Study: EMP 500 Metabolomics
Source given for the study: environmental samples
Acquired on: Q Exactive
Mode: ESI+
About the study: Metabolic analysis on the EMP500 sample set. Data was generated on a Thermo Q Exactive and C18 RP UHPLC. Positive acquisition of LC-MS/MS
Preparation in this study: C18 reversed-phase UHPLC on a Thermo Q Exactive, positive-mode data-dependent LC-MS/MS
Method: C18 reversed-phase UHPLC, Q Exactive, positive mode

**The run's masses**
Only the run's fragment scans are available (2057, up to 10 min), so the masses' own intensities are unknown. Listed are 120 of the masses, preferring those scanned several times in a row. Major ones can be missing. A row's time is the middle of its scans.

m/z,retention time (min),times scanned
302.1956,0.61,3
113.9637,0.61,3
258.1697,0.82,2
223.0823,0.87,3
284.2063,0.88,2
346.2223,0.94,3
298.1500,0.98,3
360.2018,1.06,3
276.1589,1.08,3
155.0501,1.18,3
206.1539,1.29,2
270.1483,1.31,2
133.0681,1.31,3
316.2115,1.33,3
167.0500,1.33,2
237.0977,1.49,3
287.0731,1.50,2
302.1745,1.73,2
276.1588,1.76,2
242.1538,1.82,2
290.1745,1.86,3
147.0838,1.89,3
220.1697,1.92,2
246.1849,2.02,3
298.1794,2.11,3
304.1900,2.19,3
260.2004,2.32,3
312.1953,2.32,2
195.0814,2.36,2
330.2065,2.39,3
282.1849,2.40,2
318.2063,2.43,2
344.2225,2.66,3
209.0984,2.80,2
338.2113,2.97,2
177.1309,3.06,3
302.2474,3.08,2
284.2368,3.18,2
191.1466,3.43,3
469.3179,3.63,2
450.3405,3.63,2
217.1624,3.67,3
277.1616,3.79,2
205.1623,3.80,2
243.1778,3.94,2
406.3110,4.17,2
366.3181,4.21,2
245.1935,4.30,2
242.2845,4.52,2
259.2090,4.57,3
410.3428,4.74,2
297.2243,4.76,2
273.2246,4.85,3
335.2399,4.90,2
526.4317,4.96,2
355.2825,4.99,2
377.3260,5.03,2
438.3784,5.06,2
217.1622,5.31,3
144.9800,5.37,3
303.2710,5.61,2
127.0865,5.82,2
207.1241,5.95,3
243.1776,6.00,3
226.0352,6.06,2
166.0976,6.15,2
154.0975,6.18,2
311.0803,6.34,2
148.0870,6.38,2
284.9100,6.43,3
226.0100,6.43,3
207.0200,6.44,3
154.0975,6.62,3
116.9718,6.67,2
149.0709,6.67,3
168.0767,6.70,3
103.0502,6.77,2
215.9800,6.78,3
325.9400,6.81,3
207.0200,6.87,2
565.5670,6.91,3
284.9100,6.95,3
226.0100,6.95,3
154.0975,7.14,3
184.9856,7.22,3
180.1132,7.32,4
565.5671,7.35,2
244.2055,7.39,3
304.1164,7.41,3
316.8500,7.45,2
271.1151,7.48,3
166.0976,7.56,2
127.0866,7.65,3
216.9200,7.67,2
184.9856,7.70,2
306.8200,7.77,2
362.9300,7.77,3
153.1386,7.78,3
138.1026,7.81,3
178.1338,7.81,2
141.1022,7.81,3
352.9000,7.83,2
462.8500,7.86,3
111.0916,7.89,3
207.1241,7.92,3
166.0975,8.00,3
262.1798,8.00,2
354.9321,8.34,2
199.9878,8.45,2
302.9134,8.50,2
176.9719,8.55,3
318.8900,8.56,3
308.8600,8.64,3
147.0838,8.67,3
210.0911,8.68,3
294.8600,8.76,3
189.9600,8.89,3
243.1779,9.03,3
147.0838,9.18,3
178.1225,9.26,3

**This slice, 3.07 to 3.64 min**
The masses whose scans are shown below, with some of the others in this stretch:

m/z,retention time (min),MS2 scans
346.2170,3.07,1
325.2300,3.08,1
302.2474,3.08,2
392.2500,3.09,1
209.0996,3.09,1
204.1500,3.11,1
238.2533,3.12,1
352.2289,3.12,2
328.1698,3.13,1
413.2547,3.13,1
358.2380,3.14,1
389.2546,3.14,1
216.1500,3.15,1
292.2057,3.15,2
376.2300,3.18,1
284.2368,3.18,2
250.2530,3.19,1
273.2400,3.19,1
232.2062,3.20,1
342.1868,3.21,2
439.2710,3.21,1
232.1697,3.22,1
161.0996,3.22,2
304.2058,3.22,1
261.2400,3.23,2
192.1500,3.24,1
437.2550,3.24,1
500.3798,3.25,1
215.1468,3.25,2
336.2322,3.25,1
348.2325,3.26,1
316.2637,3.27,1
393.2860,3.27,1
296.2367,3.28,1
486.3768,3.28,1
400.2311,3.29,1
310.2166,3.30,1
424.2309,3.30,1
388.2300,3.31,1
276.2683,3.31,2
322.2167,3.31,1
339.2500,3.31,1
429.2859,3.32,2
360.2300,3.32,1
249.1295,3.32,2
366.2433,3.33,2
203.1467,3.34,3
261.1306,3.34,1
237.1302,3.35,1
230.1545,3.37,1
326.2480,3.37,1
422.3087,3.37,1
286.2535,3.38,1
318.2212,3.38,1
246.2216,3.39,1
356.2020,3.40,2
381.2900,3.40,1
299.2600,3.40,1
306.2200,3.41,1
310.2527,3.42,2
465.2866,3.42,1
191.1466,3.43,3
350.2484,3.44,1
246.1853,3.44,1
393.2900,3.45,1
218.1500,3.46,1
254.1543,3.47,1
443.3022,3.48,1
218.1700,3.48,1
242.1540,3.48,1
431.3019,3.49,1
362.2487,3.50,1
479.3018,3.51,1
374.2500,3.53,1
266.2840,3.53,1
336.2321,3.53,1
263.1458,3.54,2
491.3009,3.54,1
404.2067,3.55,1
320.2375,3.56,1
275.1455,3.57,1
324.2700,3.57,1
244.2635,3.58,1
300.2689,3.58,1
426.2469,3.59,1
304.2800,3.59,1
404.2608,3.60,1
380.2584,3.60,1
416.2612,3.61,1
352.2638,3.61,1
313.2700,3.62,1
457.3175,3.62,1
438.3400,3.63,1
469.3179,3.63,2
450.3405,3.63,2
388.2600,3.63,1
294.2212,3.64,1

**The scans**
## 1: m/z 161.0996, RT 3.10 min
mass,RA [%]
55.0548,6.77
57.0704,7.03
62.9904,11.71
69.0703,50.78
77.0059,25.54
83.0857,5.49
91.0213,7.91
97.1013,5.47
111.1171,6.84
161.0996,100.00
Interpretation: Ion C8H17OS+, likely [M+H]+ of C8H16OS; structure open.
Ranked candidates for C8H16OS [M+H]+: 1-sulfinyloctane, CCCCCCCC=S=O, p=0.22 | 3-butyl-1-oxido-2,3,4,5-tetrahydrothiophen-1-ium, CCCCC1CC[S+]([O-])C1, p=0.04 | 2,4,6-trimethylthiane 1-oxide, CC1CC(C)S(=O)C(C)C1, p=0.04 | not listed, p=0.70
Peaks: 55.0548 C4H7+ | 57.0704 C4H9+ | 62.9904 CH3OS+ | 69.0703 C5H9+ | 77.0059 C2H5OS+ | 83.0857 C6H11+ | 91.0213 C3H7OS+ | 97.1013 C7H13+ | 111.1171 C8H15+ | 161.0996 precursor

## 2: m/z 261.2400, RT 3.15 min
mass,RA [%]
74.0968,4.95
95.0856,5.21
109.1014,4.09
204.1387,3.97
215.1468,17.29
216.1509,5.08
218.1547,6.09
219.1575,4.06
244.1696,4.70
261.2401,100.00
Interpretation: No confident formula. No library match.

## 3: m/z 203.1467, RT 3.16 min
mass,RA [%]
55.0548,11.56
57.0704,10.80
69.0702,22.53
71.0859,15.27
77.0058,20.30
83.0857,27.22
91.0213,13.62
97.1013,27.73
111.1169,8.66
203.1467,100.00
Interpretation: Ion C11H23OS+, likely [M+H]+ of C11H22OS; structure open.
Peaks: 55.0548 C4H7+ | 57.0704 C4H9+ | 69.0702 C5H9+ | 71.0859 C5H11+ | 77.0058 C2H5OS+ | 83.0857 C6H11+ | 91.0213 C3H7OS+ | 97.1013 C7H13+ | 111.1169 C8H15+ | 203.1467 precursor

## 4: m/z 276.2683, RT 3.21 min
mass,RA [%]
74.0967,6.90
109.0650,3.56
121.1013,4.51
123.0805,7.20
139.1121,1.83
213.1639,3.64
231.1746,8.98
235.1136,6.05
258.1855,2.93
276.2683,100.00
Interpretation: Ion formula probably C19H34N+. Another ion of the same compound would help confirm this.

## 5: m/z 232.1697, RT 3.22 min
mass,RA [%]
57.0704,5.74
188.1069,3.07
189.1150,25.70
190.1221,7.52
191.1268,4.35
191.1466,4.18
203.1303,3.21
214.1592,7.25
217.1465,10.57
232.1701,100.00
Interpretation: Composition C15H22NO+; not identified further.
Peaks: 57.0704 C4H9+ | 188.1069 C12H14NO+ | 189.1150 C12H15NO+• | 190.1221 C12H16NO+ | 203.1303 C13H17NO+• | 214.1592 C15H20N+ | 217.1465 C14H19NO+• | 232.1701 precursor

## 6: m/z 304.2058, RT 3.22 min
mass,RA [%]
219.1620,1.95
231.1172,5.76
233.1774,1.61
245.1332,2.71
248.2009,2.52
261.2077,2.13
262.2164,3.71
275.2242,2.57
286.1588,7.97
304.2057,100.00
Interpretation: Mass differences fit C3H9N to 245.1332. No confident formula. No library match.

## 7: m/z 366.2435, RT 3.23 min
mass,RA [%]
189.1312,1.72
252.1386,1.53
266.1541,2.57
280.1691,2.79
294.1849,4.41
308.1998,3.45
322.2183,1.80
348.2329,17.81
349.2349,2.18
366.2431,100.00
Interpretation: Ion formula probably C24H32NO2+.
Peaks: 252.1386 C17H18NO+ | 266.1541 C18H20NO+ | 280.1691 C19H22NO+ | 294.1849 C20H24NO+ | 308.1998 C21H26NO+ | 322.2183 C22H28NO+ | 348.2329 C24H30NO+ | 366.2431 precursor

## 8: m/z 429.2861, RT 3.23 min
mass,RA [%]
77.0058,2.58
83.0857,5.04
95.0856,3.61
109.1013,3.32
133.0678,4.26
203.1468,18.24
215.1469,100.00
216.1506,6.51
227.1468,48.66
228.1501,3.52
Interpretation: The ion at 215.1469 would be the monomer if this is a proton-bound dimer. Low-mass fragments fit 83.0857 C6H11+. Ranked ion formulas (unconfirmed): C24H45O2S2+ 0.11. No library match.

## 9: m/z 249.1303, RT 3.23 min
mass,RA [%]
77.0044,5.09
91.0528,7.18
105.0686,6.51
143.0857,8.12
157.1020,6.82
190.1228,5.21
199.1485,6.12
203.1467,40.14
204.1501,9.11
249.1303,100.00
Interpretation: Ion formula probably C13H22NaOS+. Another ion of the same compound would help confirm this.

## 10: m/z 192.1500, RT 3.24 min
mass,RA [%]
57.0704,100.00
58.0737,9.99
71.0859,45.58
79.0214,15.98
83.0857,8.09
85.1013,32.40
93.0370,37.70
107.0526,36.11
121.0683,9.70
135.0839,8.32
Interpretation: Ion C10H23OS+, likely [M+H]+ of C10H22OS; structure open. The selected precursor is its M+1 isotope peak.

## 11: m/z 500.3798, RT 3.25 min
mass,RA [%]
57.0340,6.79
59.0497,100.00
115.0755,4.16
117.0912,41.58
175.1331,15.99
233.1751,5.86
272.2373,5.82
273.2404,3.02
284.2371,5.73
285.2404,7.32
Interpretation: Likely PPG (8), CC(O)COC(C)COC(C)COC(C)COC(C)COC(C)COC(C)COC(C)CO (C24H50O9, [M+NH4]+). Class: Organooxygen compounds.
Ranked candidates for C24H50O9 [M+NH4]+: PPG (8), CC(O)COC(C)COC(C)COC(C)COC(C)COC(C)COC(C)COC(C)CO, p=0.71 | CC(O)COC(C)COC(C)COC(C)COCC(C)OCC(C)OCC(C)OCC(C)O, p=0.06 | not listed, p=0.23
Peaks: 57.0340 C3H5O+ | 59.0497 C3H7O+ | 115.0755 C6H11O2+ | 117.0912 C6H13O2+ | 175.1331 C9H19O3+ | 233.1751 C12H25O4+ | 272.2373 C19H30N+

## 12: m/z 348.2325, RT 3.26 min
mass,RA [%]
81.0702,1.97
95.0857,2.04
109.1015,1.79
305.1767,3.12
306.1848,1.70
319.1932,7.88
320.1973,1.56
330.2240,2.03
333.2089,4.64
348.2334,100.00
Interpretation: Ion formula probably C24H30NO+.
Peaks: 81.0702 C6H9+ | 95.0857 C7H11+ | 109.1015 C8H13+ | 305.1767 C21H23NO+• | 306.1848 C21H24NO+ | 319.1932 C22H25NO+• | 330.2240 C24H28N+ | 333.2089 C23H27NO+• | 348.2334 precursor

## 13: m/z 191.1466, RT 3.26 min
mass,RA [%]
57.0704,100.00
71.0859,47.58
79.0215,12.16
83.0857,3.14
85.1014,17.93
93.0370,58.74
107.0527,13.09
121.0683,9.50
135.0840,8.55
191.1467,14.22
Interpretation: Ion C10H23OS+, likely [M+H]+ of C10H22OS; structure open.
Peaks: 57.0704 C4H9+ | 71.0859 C5H11+ | 79.0215 C2H7OS+ | 85.1014 C6H13+ | 93.0370 C3H9OS+ | 107.0527 C4H11OS+ | 121.0683 C5H13OS+ | 135.0840 C6H15OS+ | 191.1467 precursor

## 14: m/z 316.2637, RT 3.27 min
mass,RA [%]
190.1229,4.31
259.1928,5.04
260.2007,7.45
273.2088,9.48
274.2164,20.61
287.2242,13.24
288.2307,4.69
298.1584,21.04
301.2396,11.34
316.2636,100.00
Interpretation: Ion C21H34NO+, likely [M+H]+ of C21H33NO; structure open.
Peaks: 190.1229 C12H16NO+ | 259.1928 C17H25NO+• | 260.2007 C17H26NO+ | 273.2088 C18H27NO+• | 274.2164 C18H28NO+ | 287.2242 C19H29NO+• | 288.2307 C19H30NO+ | 301.2396 C20H31NO+• | 316.2636 precursor

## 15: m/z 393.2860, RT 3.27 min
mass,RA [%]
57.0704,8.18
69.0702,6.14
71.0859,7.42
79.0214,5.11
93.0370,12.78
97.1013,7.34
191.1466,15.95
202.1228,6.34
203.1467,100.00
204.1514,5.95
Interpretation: Low-mass fragments fit 97.1013 C7H13+, 71.0859 C5H11+, 69.0702 C5H9+, 57.0704 C4H9+. Ranked ion formulas (unconfirmed): C21H45O2S2+ 0.14. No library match.

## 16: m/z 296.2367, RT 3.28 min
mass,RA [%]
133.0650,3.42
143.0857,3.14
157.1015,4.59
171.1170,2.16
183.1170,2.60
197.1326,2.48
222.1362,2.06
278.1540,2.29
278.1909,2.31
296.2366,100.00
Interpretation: Ion formula probably C21H30N+.
Peaks: 143.0857 C11H11+ | 157.1015 C12H13+ | 171.1170 C13H15+ | 183.1170 C14H15+ | 197.1326 C15H17+ | 296.2366 precursor

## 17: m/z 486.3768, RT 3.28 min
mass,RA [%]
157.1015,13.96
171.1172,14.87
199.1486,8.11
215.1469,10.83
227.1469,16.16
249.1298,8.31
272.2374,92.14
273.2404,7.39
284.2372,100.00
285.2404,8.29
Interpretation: Low-mass fragments fit 171.1172 C13H15+, 157.1015 C12H13+. No confident formula. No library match.

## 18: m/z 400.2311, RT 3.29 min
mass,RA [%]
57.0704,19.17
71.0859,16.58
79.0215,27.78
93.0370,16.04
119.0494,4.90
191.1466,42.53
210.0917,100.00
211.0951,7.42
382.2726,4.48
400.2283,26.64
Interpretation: Ranked ion formulas (unconfirmed): C24H34NO2S+ 0.79. If right, neutral C24H33NO2S, [M+H]+. If C24H34NO2S+: fragment formulas: 210.0917 C14H12NO+, 191.1466 C10H23OS+, 119.0494 C8H7O+, 93.0370 C3H9OS+, 79.0215 C2H7OS+, 71.0859 C5H11+, 57.0704 C4H9+. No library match.

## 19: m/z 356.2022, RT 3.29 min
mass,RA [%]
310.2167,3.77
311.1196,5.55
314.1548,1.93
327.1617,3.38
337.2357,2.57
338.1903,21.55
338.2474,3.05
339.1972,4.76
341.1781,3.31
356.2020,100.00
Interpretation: Reads as calcium adduct ion (CaC18H35NOCl+).

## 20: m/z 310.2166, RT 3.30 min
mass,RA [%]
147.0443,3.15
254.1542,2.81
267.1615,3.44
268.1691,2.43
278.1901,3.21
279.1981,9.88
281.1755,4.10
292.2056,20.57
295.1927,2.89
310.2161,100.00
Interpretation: Composition C21H28NO+; not identified further.
Peaks: 254.1542 C17H20NO+ | 267.1615 C18H21NO+• | 268.1691 C18H22NO+ | 278.1901 C20H24N+ | 279.1981 C20H25N+• | 292.2056 C21H26N+ | 295.1927 C20H25NO+• | 310.2161 precursor

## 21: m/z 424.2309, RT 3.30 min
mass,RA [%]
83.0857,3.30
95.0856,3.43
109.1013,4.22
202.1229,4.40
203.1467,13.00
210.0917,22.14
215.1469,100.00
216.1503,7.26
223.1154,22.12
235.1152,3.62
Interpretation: Ranked ion formulas (unconfirmed): C26H34NO2S+ 0.11. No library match.

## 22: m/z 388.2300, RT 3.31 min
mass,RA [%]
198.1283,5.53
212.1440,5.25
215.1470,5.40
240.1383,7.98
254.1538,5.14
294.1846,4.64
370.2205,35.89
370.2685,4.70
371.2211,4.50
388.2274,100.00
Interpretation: Mass differences fit H2O to 370.2205. Ranked ion formulas (unconfirmed): C23H34NO2S+ 0.70. If right, neutral C23H33NO2S, [M+H]+. If C23H34NO2S+: peaks explained: 370.2205 C23H32NOS+, 294.1846 C20H24NO+, 254.1538 C17H20NO+, 240.1383 C16H18NO+, 215.1470 C12H23OS+, 212.1440 C15H18N+, 198.1283 C14H16N+. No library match.

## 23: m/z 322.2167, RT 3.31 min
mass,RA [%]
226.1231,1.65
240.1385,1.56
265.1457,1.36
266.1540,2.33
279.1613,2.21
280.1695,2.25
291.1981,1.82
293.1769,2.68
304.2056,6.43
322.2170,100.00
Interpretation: Composition C22H28NO+; not identified further.
Peaks: 226.1231 C15H16NO+ | 240.1385 C16H18NO+ | 265.1457 C18H19NO+• | 266.1540 C18H20NO+ | 279.1613 C19H21NO+• | 280.1695 C19H22NO+ | 291.1981 C21H25N+• | 293.1769 C20H23NO+• | 304.2056 C22H26N+ | 322.2170 precursor

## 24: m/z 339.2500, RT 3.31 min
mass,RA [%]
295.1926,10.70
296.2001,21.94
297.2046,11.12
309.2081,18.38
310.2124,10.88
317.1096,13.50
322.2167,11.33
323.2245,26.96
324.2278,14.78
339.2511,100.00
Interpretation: Mass differences fit C3H6 to 297.2046. No confident formula. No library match.

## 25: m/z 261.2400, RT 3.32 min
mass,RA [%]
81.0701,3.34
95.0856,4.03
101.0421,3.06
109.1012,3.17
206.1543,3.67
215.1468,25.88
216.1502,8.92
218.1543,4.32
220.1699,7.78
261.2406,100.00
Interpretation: No confident formula. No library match.

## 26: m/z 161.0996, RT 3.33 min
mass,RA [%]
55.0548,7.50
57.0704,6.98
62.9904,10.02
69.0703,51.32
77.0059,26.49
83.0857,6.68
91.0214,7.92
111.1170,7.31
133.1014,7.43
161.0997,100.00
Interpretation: Ion C8H17OS+, likely [M+H]+ of C8H16OS; structure open.
Ranked candidates for C8H16OS [M+H]+: 1-sulfinyloctane, CCCCCCCC=S=O, p=0.22 | 3-butyl-1-oxido-2,3,4,5-tetrahydrothiophen-1-ium, CCCCC1CC[S+]([O-])C1, p=0.04 | 2,4,6-trimethylthiane 1-oxide, CC1CC(C)S(=O)C(C)C1, p=0.04 | not listed, p=0.70
Peaks: 55.0548 C4H7+ | 57.0704 C4H9+ | 62.9904 CH3OS+ | 69.0703 C5H9+ | 77.0059 C2H5OS+ | 83.0857 C6H11+ | 91.0214 C3H7OS+ | 111.1170 C8H15+ | 161.0997 precursor

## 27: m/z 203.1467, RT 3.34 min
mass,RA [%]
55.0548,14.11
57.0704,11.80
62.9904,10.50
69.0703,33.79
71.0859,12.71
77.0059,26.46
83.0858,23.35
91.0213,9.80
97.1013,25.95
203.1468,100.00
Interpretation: Ion C11H23OS+, likely [M+H]+ of C11H22OS; structure open.
Peaks: 55.0548 C4H7+ | 57.0704 C4H9+ | 62.9904 CH3OS+ | 69.0703 C5H9+ | 71.0859 C5H11+ | 77.0059 C2H5OS+ | 83.0858 C6H11+ | 91.0213 C3H7OS+ | 97.1013 C7H13+ | 203.1468 precursor

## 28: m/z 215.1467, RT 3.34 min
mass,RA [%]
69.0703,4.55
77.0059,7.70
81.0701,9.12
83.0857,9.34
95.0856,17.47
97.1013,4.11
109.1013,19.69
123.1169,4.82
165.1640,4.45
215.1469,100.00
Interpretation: Ion C12H23OS+, likely [M+H]+ of C12H22OS; structure open.
Peaks: 69.0703 C5H9+ | 77.0059 C2H5OS+ | 81.0701 C6H9+ | 83.0857 C6H11+ | 95.0856 C7H11+ | 97.1013 C7H13+ | 109.1013 C8H13+ | 123.1169 C9H15+ | 165.1640 C12H21+ | 215.1469 precursor

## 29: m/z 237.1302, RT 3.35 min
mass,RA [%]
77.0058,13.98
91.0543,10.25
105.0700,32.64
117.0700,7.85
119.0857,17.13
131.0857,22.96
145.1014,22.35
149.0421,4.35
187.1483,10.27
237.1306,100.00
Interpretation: Ion C14H21OS+, likely [M+H]+ of C14H20OS; structure open.
Peaks: 77.0058 C2H5OS+ | 91.0543 C7H7+ | 105.0700 C8H9+ | 117.0700 C9H9+ | 119.0857 C9H11+ | 131.0857 C10H11+ | 145.1014 C11H13+ | 149.0421 C9H9S+ | 187.1483 C14H19+ | 237.1306 precursor

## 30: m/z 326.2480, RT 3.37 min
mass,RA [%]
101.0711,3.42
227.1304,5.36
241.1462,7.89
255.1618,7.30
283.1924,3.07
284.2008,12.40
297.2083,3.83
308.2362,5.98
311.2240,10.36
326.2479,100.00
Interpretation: Ion C22H32NO+, likely [M+H]+ of C22H31NO; structure open.
Peaks: 227.1304 C15H17NO+• | 241.1462 C16H19NO+• | 255.1618 C17H21NO+• | 283.1924 C19H25NO+• | 284.2008 C19H26NO+ | 297.2083 C20H27NO+• | 308.2362 C22H30N+ | 311.2240 C21H29NO+• | 326.2479 precursor

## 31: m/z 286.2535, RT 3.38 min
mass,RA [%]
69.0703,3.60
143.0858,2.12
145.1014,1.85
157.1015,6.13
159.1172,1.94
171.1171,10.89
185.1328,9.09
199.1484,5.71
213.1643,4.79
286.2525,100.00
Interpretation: Composition C20H32N+; not identified further.
Peaks: 69.0703 C5H9+ | 143.0858 C11H11+ | 145.1014 C11H13+ | 157.1015 C12H13+ | 159.1172 C12H15+ | 171.1171 C13H15+ | 185.1328 C14H17+ | 199.1484 C15H19+ | 213.1643 C16H21+ | 286.2525 precursor

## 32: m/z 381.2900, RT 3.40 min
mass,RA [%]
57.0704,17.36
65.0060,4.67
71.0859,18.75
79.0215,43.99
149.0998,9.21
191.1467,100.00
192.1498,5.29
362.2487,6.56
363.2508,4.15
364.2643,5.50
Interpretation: The ion at 191.1467 would be the monomer if this is a proton-bound dimer. Low-mass fragments fit 71.0859 C5H11+, 57.0704 C4H9+. No confident formula. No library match.

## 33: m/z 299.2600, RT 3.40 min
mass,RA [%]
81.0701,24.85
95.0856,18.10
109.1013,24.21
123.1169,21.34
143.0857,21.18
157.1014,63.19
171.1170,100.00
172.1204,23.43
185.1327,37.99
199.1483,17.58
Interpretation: Low-mass fragments fit 123.1169 C9H15+, 109.1013 C8H13+, 95.0856 C7H11+, 81.0701 C6H9+. No confident formula. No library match.

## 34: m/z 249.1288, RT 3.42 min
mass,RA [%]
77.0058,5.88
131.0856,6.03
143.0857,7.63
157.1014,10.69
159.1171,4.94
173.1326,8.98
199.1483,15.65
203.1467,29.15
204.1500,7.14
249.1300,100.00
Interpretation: Composition C13H22NaOS+; not identified further. Another ion of the same compound would help confirm this.

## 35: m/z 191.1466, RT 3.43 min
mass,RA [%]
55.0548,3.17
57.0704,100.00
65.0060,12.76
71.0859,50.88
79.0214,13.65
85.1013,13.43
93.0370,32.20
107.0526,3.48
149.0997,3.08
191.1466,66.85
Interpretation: Ion C10H23OS+, likely [M+H]+ of C10H22OS; structure open.
Peaks: 57.0704 C4H9+ | 65.0060 CH5OS+ | 71.0859 C5H11+ | 79.0214 C2H7OS+ | 85.1013 C6H13+ | 93.0370 C3H9OS+ | 191.1466 precursor

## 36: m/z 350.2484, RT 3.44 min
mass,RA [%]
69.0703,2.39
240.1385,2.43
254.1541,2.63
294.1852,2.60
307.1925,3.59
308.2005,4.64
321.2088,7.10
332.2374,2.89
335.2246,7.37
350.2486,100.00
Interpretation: Ion formula probably C24H32NO+.
Peaks: 69.0703 C5H9+ | 240.1385 C16H18NO+ | 254.1541 C17H20NO+ | 294.1852 C20H24NO+ | 307.1925 C21H25NO+• | 308.2005 C21H26NO+ | 321.2088 C22H27NO+• | 332.2374 C24H30N+ | 335.2246 C23H29NO+• | 350.2486 precursor

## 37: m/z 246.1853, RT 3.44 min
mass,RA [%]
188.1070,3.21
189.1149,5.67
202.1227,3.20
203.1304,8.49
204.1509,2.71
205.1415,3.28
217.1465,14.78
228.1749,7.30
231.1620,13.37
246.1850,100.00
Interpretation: Composition C16H24NO+; not identified further.
Peaks: 188.1070 C12H14NO+ | 189.1149 C12H15NO+• | 202.1227 C13H16NO+ | 203.1304 C13H17NO+• | 204.1509 C14H20O+• | 217.1465 C14H19NO+• | 228.1749 C16H22N+ | 231.1620 C15H21NO+• | 246.1850 precursor

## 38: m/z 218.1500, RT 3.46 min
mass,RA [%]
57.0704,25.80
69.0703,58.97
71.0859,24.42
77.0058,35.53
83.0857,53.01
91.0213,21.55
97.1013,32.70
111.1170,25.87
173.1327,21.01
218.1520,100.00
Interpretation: Low-mass fragments fit 111.1170 C8H15+, 97.1013 C7H13+, 83.0857 C6H11+, 71.0859 C5H11+, 69.0703 C5H9+, 57.0704 C4H9+. No confident formula. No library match.

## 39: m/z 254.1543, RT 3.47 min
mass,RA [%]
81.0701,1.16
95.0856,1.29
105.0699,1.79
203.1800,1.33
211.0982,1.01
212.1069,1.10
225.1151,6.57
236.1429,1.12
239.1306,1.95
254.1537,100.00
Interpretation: Composition C17H20NO+; not identified further.
Peaks: 81.0701 C6H9+ | 95.0856 C7H11+ | 105.0699 C8H9+ | 211.0982 C14H13NO+• | 212.1069 C14H14NO+ | 225.1151 C15H15NO+• | 236.1429 C17H18N+ | 239.1306 C16H17NO+• | 254.1537 precursor

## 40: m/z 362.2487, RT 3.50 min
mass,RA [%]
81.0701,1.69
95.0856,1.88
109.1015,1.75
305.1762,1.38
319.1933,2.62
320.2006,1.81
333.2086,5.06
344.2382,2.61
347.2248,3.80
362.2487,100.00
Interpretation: Ion formula probably C25H32NO+.
Peaks: 81.0701 C6H9+ | 95.0856 C7H11+ | 109.1015 C8H13+ | 305.1762 C21H23NO+• | 319.1933 C22H25NO+• | 320.2006 C22H26NO+ | 333.2086 C23H27NO+• | 344.2382 C25H30N+ | 347.2248 C24H29NO+• | 362.2487 precursor

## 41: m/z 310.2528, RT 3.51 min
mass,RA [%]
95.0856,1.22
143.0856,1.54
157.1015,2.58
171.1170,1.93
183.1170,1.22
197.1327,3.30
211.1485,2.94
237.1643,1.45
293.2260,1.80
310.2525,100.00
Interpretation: Ion C22H32N+, likely [M+H]+ of C22H31N; structure open.
Peaks: 95.0856 C7H11+ | 143.0856 C11H11+ | 157.1015 C12H13+ | 171.1170 C13H15+ | 183.1170 C14H15+ | 197.1327 C15H17+ | 211.1485 C16H19+ | 237.1643 C18H21+ | 293.2260 C22H29+ | 310.2525 precursor

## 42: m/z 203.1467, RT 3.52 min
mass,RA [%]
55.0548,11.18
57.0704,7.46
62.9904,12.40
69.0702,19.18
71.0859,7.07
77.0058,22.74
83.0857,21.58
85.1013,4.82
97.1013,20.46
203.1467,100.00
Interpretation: Ion C11H23OS+, likely [M+H]+ of C11H22OS; structure open.
Peaks: 55.0548 C4H7+ | 57.0704 C4H9+ | 62.9904 CH3OS+ | 69.0702 C5H9+ | 71.0859 C5H11+ | 77.0058 C2H5OS+ | 83.0857 C6H11+ | 85.1013 C6H13+ | 97.1013 C7H13+ | 203.1467 precursor

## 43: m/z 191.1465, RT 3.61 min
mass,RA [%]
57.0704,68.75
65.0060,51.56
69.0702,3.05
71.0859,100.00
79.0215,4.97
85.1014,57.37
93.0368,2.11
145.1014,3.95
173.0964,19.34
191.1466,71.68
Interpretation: Ion C10H23OS+, likely [M+H]+ of C10H22OS; structure open.
Peaks: 57.0704 C4H9+ | 65.0060 CH5OS+ | 71.0859 C5H11+ | 79.0215 C2H7OS+ | 85.1014 C6H13+ | 191.1466 precursor

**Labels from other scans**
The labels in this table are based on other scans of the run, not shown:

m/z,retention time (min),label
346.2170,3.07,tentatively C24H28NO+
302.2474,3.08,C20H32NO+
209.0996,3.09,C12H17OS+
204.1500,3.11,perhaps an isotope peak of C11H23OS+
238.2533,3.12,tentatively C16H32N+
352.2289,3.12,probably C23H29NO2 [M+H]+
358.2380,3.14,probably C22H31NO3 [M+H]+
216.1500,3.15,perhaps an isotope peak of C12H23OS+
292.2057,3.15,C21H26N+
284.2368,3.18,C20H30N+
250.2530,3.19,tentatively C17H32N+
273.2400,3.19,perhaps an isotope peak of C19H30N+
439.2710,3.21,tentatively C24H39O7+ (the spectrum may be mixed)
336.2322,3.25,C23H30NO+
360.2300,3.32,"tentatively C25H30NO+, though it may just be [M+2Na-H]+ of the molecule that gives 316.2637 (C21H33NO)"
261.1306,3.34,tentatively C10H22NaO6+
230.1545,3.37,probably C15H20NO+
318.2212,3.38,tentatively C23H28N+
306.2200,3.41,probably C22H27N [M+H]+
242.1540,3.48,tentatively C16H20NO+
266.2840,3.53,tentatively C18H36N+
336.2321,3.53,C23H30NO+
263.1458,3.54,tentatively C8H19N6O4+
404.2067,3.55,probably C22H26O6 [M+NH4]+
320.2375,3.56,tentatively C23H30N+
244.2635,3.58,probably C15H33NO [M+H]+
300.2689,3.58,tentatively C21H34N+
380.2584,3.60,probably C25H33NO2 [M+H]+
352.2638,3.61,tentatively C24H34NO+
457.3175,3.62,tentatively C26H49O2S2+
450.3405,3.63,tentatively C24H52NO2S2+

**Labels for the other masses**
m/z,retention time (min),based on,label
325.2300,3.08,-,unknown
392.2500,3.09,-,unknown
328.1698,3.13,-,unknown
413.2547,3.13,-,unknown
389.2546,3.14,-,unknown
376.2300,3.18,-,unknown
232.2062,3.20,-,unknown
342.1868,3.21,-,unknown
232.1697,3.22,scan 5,C15H22NO+
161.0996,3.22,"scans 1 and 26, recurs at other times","probably C8H16OS [M+H]+ (perhaps background, or a peak's tail)"
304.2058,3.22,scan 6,unknown
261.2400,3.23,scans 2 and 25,unknown
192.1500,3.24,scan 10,perhaps an isotope peak of C10H23OS+
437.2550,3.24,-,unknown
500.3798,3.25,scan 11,"likely PPG (8), C24H50O9 [M+NH4]+, usually a lab contaminant"
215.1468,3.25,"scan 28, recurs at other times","probably C12H22OS [M+H]+ (perhaps background, or a peak's tail)"
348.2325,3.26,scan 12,tentatively C24H30NO+
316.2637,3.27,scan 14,probably C21H33NO [M+H]+
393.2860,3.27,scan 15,unknown
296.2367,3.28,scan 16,tentatively C21H30N+
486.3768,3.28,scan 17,unknown
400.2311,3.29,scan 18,unknown
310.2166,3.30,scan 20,C21H28NO+
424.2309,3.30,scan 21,unknown
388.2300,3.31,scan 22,unknown
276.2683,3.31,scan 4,tentatively C19H34N+
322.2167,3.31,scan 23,C22H28NO+
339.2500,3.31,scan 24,unknown
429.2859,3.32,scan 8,unknown
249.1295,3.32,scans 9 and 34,tentatively C13H22NaOS+
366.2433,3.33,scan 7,tentatively C24H32NO2+
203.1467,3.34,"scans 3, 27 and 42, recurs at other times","probably C11H22OS [M+H]+ (perhaps background, or a peak's tail)"
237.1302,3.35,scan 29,probably C14H20OS [M+H]+
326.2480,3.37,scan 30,probably C22H31NO [M+H]+
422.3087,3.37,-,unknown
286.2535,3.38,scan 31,C20H32N+
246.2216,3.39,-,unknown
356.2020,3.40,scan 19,probably a calcium adduct ion
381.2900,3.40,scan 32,unknown
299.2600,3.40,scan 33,unknown
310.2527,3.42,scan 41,probably C22H31N [M+H]+
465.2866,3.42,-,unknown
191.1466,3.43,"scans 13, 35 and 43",probably C10H22OS [M+H]+
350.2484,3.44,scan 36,tentatively C24H32NO+
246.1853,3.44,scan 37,C16H24NO+
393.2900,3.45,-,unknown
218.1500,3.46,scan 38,unknown
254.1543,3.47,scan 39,C17H20NO+
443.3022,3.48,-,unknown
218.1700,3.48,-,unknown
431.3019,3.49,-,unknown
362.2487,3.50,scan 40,tentatively C25H32NO+
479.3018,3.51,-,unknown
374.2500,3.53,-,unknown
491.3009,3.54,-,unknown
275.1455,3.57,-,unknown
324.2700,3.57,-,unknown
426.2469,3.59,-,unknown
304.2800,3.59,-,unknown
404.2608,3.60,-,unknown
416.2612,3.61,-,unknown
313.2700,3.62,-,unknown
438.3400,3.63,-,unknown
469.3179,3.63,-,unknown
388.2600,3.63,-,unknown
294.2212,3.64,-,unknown